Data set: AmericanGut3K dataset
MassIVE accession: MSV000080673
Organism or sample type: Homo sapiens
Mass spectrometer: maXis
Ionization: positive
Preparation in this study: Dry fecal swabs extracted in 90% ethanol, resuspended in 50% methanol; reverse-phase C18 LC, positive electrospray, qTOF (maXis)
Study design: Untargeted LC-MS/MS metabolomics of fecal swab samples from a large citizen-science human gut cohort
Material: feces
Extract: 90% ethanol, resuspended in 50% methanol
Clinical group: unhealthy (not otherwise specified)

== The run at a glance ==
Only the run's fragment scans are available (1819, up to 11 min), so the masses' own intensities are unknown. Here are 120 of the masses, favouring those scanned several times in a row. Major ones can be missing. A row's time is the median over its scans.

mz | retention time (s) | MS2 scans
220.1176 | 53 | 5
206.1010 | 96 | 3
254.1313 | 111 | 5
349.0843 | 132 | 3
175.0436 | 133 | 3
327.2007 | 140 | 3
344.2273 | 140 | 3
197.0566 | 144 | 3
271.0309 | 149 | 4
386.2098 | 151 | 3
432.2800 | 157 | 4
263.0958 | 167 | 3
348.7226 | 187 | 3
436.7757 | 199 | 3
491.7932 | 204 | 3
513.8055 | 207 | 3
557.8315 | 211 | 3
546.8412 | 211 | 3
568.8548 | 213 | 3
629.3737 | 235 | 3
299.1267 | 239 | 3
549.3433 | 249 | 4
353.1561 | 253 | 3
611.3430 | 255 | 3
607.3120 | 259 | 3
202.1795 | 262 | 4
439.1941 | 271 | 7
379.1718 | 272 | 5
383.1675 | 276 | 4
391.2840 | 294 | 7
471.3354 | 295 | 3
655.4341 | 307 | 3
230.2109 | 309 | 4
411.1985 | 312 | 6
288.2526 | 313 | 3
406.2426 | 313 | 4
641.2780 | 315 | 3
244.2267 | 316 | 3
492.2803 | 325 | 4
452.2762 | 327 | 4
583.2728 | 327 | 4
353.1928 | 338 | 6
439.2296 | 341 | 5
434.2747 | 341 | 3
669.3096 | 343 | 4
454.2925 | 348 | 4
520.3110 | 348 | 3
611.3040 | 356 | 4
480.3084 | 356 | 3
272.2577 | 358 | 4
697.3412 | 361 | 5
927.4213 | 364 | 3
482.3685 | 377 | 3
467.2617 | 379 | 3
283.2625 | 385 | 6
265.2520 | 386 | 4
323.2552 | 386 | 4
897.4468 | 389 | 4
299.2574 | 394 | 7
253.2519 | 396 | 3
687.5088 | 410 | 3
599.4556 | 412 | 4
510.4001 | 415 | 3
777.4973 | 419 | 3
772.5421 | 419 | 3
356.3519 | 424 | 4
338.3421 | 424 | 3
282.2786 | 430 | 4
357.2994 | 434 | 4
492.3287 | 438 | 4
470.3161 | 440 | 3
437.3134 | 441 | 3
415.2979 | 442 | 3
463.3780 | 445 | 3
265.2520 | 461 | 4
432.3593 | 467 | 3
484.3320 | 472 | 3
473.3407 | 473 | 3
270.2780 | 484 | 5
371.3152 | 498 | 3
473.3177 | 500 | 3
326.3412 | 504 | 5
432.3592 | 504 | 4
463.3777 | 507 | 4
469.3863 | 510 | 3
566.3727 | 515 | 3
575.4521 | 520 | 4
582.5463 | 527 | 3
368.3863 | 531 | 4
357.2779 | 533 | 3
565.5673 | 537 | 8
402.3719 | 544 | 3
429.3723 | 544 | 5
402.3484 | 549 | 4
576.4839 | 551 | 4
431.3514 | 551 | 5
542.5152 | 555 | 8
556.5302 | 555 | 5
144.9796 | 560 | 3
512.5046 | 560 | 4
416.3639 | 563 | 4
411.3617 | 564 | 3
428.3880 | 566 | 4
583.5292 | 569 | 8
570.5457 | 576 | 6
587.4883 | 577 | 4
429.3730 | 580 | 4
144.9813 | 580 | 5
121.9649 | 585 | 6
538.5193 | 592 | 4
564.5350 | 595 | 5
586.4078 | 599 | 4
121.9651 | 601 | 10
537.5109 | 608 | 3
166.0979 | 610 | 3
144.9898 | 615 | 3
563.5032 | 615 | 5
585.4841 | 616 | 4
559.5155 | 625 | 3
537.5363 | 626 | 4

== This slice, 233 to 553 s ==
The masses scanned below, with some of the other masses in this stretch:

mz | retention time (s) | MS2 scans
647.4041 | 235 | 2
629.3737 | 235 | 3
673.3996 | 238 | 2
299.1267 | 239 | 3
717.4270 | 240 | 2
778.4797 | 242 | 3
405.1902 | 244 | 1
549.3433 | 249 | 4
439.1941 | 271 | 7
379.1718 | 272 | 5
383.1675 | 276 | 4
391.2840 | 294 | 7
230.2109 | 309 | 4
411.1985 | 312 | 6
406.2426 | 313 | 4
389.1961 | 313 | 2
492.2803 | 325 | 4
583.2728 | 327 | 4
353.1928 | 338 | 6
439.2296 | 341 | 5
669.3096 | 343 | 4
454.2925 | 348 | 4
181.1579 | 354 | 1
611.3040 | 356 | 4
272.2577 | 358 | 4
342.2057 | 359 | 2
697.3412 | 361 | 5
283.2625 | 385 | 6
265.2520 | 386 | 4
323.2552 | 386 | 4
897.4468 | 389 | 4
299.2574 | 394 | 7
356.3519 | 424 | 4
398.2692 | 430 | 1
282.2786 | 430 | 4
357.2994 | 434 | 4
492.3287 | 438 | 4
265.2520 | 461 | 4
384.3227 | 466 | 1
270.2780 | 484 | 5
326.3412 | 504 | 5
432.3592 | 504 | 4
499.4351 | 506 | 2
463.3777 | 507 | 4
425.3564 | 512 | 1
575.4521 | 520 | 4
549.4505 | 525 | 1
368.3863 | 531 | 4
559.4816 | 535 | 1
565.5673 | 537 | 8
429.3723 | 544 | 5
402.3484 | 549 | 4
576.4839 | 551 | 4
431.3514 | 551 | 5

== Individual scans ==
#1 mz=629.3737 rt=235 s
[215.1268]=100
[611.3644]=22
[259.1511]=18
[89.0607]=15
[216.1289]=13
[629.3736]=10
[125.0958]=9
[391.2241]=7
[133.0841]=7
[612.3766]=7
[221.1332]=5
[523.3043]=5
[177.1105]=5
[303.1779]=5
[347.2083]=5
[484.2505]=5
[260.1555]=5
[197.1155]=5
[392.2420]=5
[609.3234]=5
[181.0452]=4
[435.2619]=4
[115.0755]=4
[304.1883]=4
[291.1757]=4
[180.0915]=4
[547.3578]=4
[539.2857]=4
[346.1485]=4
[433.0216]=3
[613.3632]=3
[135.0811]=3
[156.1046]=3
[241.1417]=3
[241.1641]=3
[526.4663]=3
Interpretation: Ion C29H57O14+, likely [M+H]+ of C29H56O14; structure open. A better scan would help confirm this. Confidence 0.71.
Peak formulas, by exact mass:
  115.0755 = C6H11O2+
  125.0958 = C8H13O+
  197.1155 = C11H17O3+
  215.1268 = C11H19O4+
  303.1779 = C15H27O6+
  611.3644 = C29H55O13+ (loss of H2O)
  629.3736 = C29H57O14+ precursor
Chance of each structure for C29H56O14 [M+H]+:
  C#CCOCCOCCOCCOCCOCCOCCOCCOCCOCCOCCOCCOCCOCCO 0.35
  none of these 0.65

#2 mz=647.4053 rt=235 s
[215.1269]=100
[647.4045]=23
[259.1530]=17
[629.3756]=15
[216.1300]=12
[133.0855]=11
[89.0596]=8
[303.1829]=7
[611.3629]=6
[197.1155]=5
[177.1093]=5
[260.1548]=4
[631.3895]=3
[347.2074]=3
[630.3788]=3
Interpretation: Small ions: 133.0855 C6H13O3+, 89.0596 C4H9O2+.

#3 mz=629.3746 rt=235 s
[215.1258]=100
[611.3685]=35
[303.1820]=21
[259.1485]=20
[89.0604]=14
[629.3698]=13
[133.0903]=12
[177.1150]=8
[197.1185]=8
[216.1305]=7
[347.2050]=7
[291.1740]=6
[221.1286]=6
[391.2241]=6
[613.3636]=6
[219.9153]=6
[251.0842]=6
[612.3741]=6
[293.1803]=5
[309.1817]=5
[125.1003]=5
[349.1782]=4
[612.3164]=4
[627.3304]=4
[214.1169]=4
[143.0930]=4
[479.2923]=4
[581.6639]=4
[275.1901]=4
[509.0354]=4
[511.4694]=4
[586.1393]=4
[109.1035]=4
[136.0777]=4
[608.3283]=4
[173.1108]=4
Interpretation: Tentative composition C29H57O14+. A better scan would help confirm this.

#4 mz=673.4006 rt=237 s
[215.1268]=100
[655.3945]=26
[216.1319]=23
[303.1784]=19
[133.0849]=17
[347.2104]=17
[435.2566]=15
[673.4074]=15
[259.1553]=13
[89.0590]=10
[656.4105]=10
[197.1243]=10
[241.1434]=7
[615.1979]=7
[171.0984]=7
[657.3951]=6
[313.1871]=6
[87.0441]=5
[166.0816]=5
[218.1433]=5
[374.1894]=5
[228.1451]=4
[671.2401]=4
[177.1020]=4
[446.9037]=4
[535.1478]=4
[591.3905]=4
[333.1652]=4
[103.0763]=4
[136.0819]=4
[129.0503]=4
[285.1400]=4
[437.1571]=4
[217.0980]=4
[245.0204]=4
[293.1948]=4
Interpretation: Tentative composition C31H61O15+. A better scan would help confirm this. Confidence 0.80.
Peak formulas, by exact mass:
  87.0441 = C4H7O2+
  89.0590 = C4H9O2+
  133.0849 = C6H13O3+
  215.1268 = C11H19O4+
  241.1434 = C13H21O4+
  303.1784 = C15H27O6+
  435.2566 = C21H39O9+

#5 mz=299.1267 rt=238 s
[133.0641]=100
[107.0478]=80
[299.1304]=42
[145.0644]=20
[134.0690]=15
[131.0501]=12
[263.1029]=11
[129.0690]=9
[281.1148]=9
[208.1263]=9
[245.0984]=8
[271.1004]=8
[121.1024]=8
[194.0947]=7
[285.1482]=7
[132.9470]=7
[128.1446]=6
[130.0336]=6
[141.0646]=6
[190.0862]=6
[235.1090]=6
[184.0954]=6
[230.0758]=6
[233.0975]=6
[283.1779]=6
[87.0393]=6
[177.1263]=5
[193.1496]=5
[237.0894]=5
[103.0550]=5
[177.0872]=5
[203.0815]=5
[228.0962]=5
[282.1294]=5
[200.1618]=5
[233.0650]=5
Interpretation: [M+H]+ of C18H18O4; a weak lead is Enterolactone, O=C1OCC(Cc2cccc(O)c2)C1Cc1cccc(O)c1 or something close to it. Confidence 0.56.
Peak formulas, by exact mass:
  107.0478 = C7H7O+
  129.0690 = C10H9+
  133.0641 = C9H9O+
  145.0644 = C10H9O+
  237.0894 = C16H13O2+ (loss of C2H6O2)
  281.1148 = C18H17O3+ (loss of H2O)
Chance of each structure for C18H18O4 [M+H]+:
  Enterolactone, O=C1OCC(Cc2cccc(O)c2)C1Cc1cccc(O)c1 0.35
  3,4-bis[(4-hydroxyphenyl)methyl]oxolan-2-one, O=C1OCC(Cc2ccc(O)cc2)C1Cc1ccc(O)cc1 0.13
  O=C1OCC(Cc2cccc(O)c2)C1Cc1ccccc1O (in silico) 0.03
  O=C1OCC(Cc2ccc(O)cc2)C1Cc1cccc(O)c1 (in silico) 0.03
  none of these 0.46

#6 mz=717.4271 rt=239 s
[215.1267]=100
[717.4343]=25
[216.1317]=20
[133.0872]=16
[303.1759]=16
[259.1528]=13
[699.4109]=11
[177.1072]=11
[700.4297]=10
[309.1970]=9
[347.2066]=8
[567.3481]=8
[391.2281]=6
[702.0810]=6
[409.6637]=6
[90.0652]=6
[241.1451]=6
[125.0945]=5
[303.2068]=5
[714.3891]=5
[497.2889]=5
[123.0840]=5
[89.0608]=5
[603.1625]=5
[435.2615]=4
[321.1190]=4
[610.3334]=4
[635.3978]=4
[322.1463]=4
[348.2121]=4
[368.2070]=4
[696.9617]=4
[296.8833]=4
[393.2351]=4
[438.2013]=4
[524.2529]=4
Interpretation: Ion C33H65O16+, likely [M+H]+ of C33H64O16; structure open. A better scan would help confirm this. Confidence 0.88.
Peak formulas, by exact mass:
  215.1267 = C11H19O4+
  259.1528 = C13H23O5+
  347.2066 = C17H31O7+
  567.3481 = C31H51O9+
  635.3978 = C32H59O12+
  699.4109 = C33H63O15+ (loss of H2O)
Chance of each structure for C33H64O16 [M+H]+:
  O=C(O)CCCCCCCC(=O)OCCOCCOCCOCCOCCOCCOCCOCCOCCOCCOCCOCCO (in silico) 0.07
  O=C(CCCCCCCC(=O)OCCOCCOCCOCCOCCOCCO)OCCOCCOCCOCCOCCOCCO (in silico) 0.03
  none of these 0.90

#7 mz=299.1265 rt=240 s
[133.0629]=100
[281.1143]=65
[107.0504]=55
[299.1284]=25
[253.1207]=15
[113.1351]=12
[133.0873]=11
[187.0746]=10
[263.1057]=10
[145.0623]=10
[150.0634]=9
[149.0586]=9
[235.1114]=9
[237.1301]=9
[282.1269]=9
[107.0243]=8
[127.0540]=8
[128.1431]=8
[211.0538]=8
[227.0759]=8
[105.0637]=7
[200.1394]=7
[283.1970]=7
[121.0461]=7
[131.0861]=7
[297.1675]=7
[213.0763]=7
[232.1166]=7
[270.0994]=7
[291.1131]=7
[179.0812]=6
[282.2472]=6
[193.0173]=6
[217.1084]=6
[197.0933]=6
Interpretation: [M+H]+ of C18H18O4; best candidate, uncertain: Enterolactone, O=C1OCC(Cc2cccc(O)c2)C1Cc1cccc(O)c1.

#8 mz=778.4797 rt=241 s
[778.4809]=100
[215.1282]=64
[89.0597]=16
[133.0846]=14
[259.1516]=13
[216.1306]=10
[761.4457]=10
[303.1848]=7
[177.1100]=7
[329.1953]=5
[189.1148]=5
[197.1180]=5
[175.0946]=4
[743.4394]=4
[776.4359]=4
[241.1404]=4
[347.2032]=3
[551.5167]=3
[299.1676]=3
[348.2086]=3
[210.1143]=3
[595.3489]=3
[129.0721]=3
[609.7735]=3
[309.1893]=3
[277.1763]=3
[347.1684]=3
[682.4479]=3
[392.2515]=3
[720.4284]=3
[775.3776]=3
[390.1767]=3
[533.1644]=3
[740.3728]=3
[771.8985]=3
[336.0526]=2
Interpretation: The ion is C35H72NO17+. A better scan would help confirm this.

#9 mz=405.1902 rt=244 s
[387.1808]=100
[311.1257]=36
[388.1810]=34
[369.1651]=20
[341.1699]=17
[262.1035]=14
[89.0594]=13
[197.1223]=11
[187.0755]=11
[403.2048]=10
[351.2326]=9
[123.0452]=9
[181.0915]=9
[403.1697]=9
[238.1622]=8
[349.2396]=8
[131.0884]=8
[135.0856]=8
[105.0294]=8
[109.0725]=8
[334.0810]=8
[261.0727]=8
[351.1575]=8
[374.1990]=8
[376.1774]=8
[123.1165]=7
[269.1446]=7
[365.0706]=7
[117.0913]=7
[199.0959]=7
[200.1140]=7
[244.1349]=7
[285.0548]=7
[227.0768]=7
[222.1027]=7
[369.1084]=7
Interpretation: Ion C22H29O7+, likely [M+H]+ of C22H28O7; structure open. Confidence 0.82.
Peak formulas, by exact mass:
  89.0594 = C4H9O2+
  117.0913 = C6H13O2+
  123.1165 = C9H15+
  187.0755 = C12H11O2+
  199.0959 = C10H15O4+
  311.1257 = C19H19O4+
  351.1575 = C22H23O4+ (loss of 3 H2O)
  387.1808 = C22H27O6+ (loss of H2O)

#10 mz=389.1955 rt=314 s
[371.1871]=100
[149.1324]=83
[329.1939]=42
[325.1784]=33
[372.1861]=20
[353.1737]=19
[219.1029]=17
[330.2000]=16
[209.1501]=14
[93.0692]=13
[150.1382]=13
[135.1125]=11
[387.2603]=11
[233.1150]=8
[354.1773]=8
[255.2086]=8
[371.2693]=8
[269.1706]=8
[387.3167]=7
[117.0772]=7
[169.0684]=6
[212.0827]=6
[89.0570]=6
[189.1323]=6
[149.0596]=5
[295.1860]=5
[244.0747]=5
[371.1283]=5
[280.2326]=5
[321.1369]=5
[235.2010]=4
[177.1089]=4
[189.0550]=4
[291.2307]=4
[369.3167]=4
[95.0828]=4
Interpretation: Tentative composition C22H29O6+.

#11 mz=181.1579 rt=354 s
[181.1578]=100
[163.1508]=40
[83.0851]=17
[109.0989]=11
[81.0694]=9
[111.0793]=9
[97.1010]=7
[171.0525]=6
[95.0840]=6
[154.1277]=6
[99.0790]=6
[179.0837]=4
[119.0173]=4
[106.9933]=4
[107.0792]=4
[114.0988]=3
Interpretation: Ion C12H21O+, likely [M+H]+ of C12H20O; structure open.

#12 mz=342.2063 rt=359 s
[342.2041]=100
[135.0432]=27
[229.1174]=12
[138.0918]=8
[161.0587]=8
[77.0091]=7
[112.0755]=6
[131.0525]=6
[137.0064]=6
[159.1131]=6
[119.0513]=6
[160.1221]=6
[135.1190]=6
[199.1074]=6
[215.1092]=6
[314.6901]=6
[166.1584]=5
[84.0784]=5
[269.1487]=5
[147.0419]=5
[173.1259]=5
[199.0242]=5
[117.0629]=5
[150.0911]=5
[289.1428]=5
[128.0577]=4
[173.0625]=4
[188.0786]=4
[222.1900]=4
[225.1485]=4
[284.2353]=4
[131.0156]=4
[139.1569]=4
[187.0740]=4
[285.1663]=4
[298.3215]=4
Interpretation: Tentative composition C21H28NO3+.

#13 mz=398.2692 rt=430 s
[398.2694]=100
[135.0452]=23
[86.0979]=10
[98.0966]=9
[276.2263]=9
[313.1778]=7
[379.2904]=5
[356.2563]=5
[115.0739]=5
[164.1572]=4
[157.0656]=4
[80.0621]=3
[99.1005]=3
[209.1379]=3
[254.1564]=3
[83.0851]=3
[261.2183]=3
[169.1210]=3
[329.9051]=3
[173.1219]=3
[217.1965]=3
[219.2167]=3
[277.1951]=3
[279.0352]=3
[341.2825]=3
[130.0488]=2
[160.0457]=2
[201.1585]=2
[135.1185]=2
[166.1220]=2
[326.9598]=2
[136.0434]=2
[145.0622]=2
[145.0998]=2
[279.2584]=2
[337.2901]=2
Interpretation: Ion C25H36NO3+, likely [M+H]+ of C25H35NO3; structure open.

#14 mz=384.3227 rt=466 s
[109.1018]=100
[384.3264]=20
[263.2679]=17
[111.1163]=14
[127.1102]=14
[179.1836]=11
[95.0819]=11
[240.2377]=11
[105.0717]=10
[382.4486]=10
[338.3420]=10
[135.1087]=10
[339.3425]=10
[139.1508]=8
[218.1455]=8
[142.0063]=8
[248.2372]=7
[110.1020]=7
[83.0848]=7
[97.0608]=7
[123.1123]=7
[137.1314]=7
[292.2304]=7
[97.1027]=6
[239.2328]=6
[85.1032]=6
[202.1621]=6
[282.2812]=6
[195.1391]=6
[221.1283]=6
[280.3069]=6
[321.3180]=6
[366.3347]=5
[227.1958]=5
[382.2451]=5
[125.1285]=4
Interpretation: Small ions: 137.1314 C10H17+, 111.1163 C8H15+, 83.0848 C6H11+.

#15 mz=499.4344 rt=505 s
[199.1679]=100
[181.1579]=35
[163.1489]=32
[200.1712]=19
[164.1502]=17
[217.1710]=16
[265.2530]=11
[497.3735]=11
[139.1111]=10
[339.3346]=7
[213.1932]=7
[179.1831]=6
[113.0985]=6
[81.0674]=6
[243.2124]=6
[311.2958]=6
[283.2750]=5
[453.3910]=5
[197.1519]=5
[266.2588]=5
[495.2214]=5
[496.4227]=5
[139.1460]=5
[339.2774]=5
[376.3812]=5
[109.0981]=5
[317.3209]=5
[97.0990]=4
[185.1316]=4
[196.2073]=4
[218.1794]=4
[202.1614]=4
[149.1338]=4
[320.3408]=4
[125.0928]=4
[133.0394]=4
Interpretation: The ion is C30H59O5+. Confidence 0.97.
Peak formulas, by exact mass:
  139.1111 = C9H15O+
  181.1579 = C12H21O+
  185.1316 = C14H17+
  197.1519 = C12H21O2+
  199.1679 = C12H23O2+
  265.2530 = C18H33O+
  453.3910 = C28H53O4+ (loss of C2H6O)

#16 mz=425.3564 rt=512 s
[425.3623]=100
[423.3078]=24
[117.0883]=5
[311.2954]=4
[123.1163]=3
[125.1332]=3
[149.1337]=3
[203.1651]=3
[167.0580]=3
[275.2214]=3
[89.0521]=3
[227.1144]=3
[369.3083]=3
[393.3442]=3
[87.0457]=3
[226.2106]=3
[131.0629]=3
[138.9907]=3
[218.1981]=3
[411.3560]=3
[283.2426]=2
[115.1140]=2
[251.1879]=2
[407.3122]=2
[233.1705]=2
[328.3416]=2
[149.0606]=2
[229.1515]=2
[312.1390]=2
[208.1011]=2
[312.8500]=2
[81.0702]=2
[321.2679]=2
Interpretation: Small ions: 123.1163 C9H15+, 81.0702 C6H9+.

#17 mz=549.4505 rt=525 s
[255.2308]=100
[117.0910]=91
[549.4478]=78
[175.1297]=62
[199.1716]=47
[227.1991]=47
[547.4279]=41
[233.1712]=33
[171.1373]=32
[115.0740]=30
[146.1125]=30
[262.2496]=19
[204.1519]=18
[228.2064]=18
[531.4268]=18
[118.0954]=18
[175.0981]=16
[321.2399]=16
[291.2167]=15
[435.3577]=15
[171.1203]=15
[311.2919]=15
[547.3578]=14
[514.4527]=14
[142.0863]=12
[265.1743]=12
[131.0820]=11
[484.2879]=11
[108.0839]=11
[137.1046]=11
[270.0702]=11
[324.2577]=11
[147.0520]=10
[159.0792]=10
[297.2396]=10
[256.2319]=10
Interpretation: Tentative composition C32H62NaO5+. Another ion of the same compound would help confirm this.

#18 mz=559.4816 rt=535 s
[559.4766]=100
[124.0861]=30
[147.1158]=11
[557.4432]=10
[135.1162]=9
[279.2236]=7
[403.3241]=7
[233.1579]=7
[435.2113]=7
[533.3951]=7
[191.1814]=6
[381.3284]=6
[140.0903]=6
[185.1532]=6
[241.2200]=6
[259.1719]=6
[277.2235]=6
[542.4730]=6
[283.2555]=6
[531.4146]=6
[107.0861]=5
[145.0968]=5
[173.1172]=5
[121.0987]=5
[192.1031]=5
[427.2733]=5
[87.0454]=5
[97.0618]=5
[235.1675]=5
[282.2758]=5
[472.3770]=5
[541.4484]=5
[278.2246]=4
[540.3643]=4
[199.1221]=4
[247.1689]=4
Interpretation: Small ions: 173.1172 C9H17O3+, 147.1158 C11H15+, 145.0968 C6H13N2O2+, 135.1162 C10H15+, 124.0861 C6H10N3+.

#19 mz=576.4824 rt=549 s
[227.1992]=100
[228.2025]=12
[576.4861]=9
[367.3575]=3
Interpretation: The ion is C32H66NO7+. Another ion of the same compound would help confirm this. Confidence 0.90.
Peak formulas, by exact mass:
  227.1992 = C14H27O2+
  576.4861 = C32H66NO7+ precursor

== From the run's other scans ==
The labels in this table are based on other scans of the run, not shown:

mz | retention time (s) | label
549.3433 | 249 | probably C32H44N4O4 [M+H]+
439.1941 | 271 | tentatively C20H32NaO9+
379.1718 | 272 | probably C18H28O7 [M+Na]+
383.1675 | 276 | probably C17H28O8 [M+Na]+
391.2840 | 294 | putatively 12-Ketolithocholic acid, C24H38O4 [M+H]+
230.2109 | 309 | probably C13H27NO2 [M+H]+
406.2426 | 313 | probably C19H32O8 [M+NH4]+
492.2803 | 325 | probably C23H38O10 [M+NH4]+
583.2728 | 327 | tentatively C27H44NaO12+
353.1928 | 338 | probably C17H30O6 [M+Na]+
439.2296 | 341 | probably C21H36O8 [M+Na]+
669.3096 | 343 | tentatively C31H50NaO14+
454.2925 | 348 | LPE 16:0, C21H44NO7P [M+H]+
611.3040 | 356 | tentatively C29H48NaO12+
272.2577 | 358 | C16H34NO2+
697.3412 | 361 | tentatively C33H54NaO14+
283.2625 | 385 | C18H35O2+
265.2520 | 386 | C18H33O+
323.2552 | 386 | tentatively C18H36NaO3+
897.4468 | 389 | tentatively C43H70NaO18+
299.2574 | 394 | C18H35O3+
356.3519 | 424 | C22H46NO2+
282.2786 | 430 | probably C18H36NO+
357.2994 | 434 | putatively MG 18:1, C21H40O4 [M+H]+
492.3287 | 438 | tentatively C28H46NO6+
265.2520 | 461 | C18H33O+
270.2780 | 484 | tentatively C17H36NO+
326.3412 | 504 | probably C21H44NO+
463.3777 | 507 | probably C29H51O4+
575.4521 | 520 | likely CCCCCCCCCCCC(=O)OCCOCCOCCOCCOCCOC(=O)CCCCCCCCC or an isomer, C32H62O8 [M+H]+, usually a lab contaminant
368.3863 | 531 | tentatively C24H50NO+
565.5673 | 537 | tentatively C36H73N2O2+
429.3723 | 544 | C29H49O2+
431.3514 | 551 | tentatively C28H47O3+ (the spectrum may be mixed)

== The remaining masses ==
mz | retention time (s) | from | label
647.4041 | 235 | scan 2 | unknown
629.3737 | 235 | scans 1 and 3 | probably C29H56O14 [M+H]+, in a PEG-type series, so probably a contaminant
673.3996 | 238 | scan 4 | tentatively C31H61O15+, in a PEG-type series, so probably a contaminant
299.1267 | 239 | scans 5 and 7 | tentatively Enterolactone or an isomer, C18H18O4 [M+H]+
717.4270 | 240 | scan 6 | probably C33H64O16 [M+H]+, in a PEG-type series, so probably a contaminant
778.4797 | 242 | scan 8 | probably C35H72NO17+
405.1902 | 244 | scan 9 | probably C22H28O7 [M+H]+
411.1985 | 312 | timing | probably [M+Na]+ of the molecule that gives 406.2426 (C19H32O8)
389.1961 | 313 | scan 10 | tentatively C22H29O6+
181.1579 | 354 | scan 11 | probably C12H20O [M+H]+
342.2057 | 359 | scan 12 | tentatively C21H28NO3+
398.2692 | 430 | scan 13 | probably C25H35NO3 [M+H]+
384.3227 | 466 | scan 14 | unknown
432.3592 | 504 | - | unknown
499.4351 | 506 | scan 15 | C30H59O5+
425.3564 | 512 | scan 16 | unknown
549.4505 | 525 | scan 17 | tentatively C32H62NaO5+
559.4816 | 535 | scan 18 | unknown
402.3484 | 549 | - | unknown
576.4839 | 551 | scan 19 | probably C32H66NO7+

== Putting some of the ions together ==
- At 313 s, 2 masses probably come from one molecule, C19H32O8: 406.2426 [M+NH4]+ and 411.1985 [M+Na]+.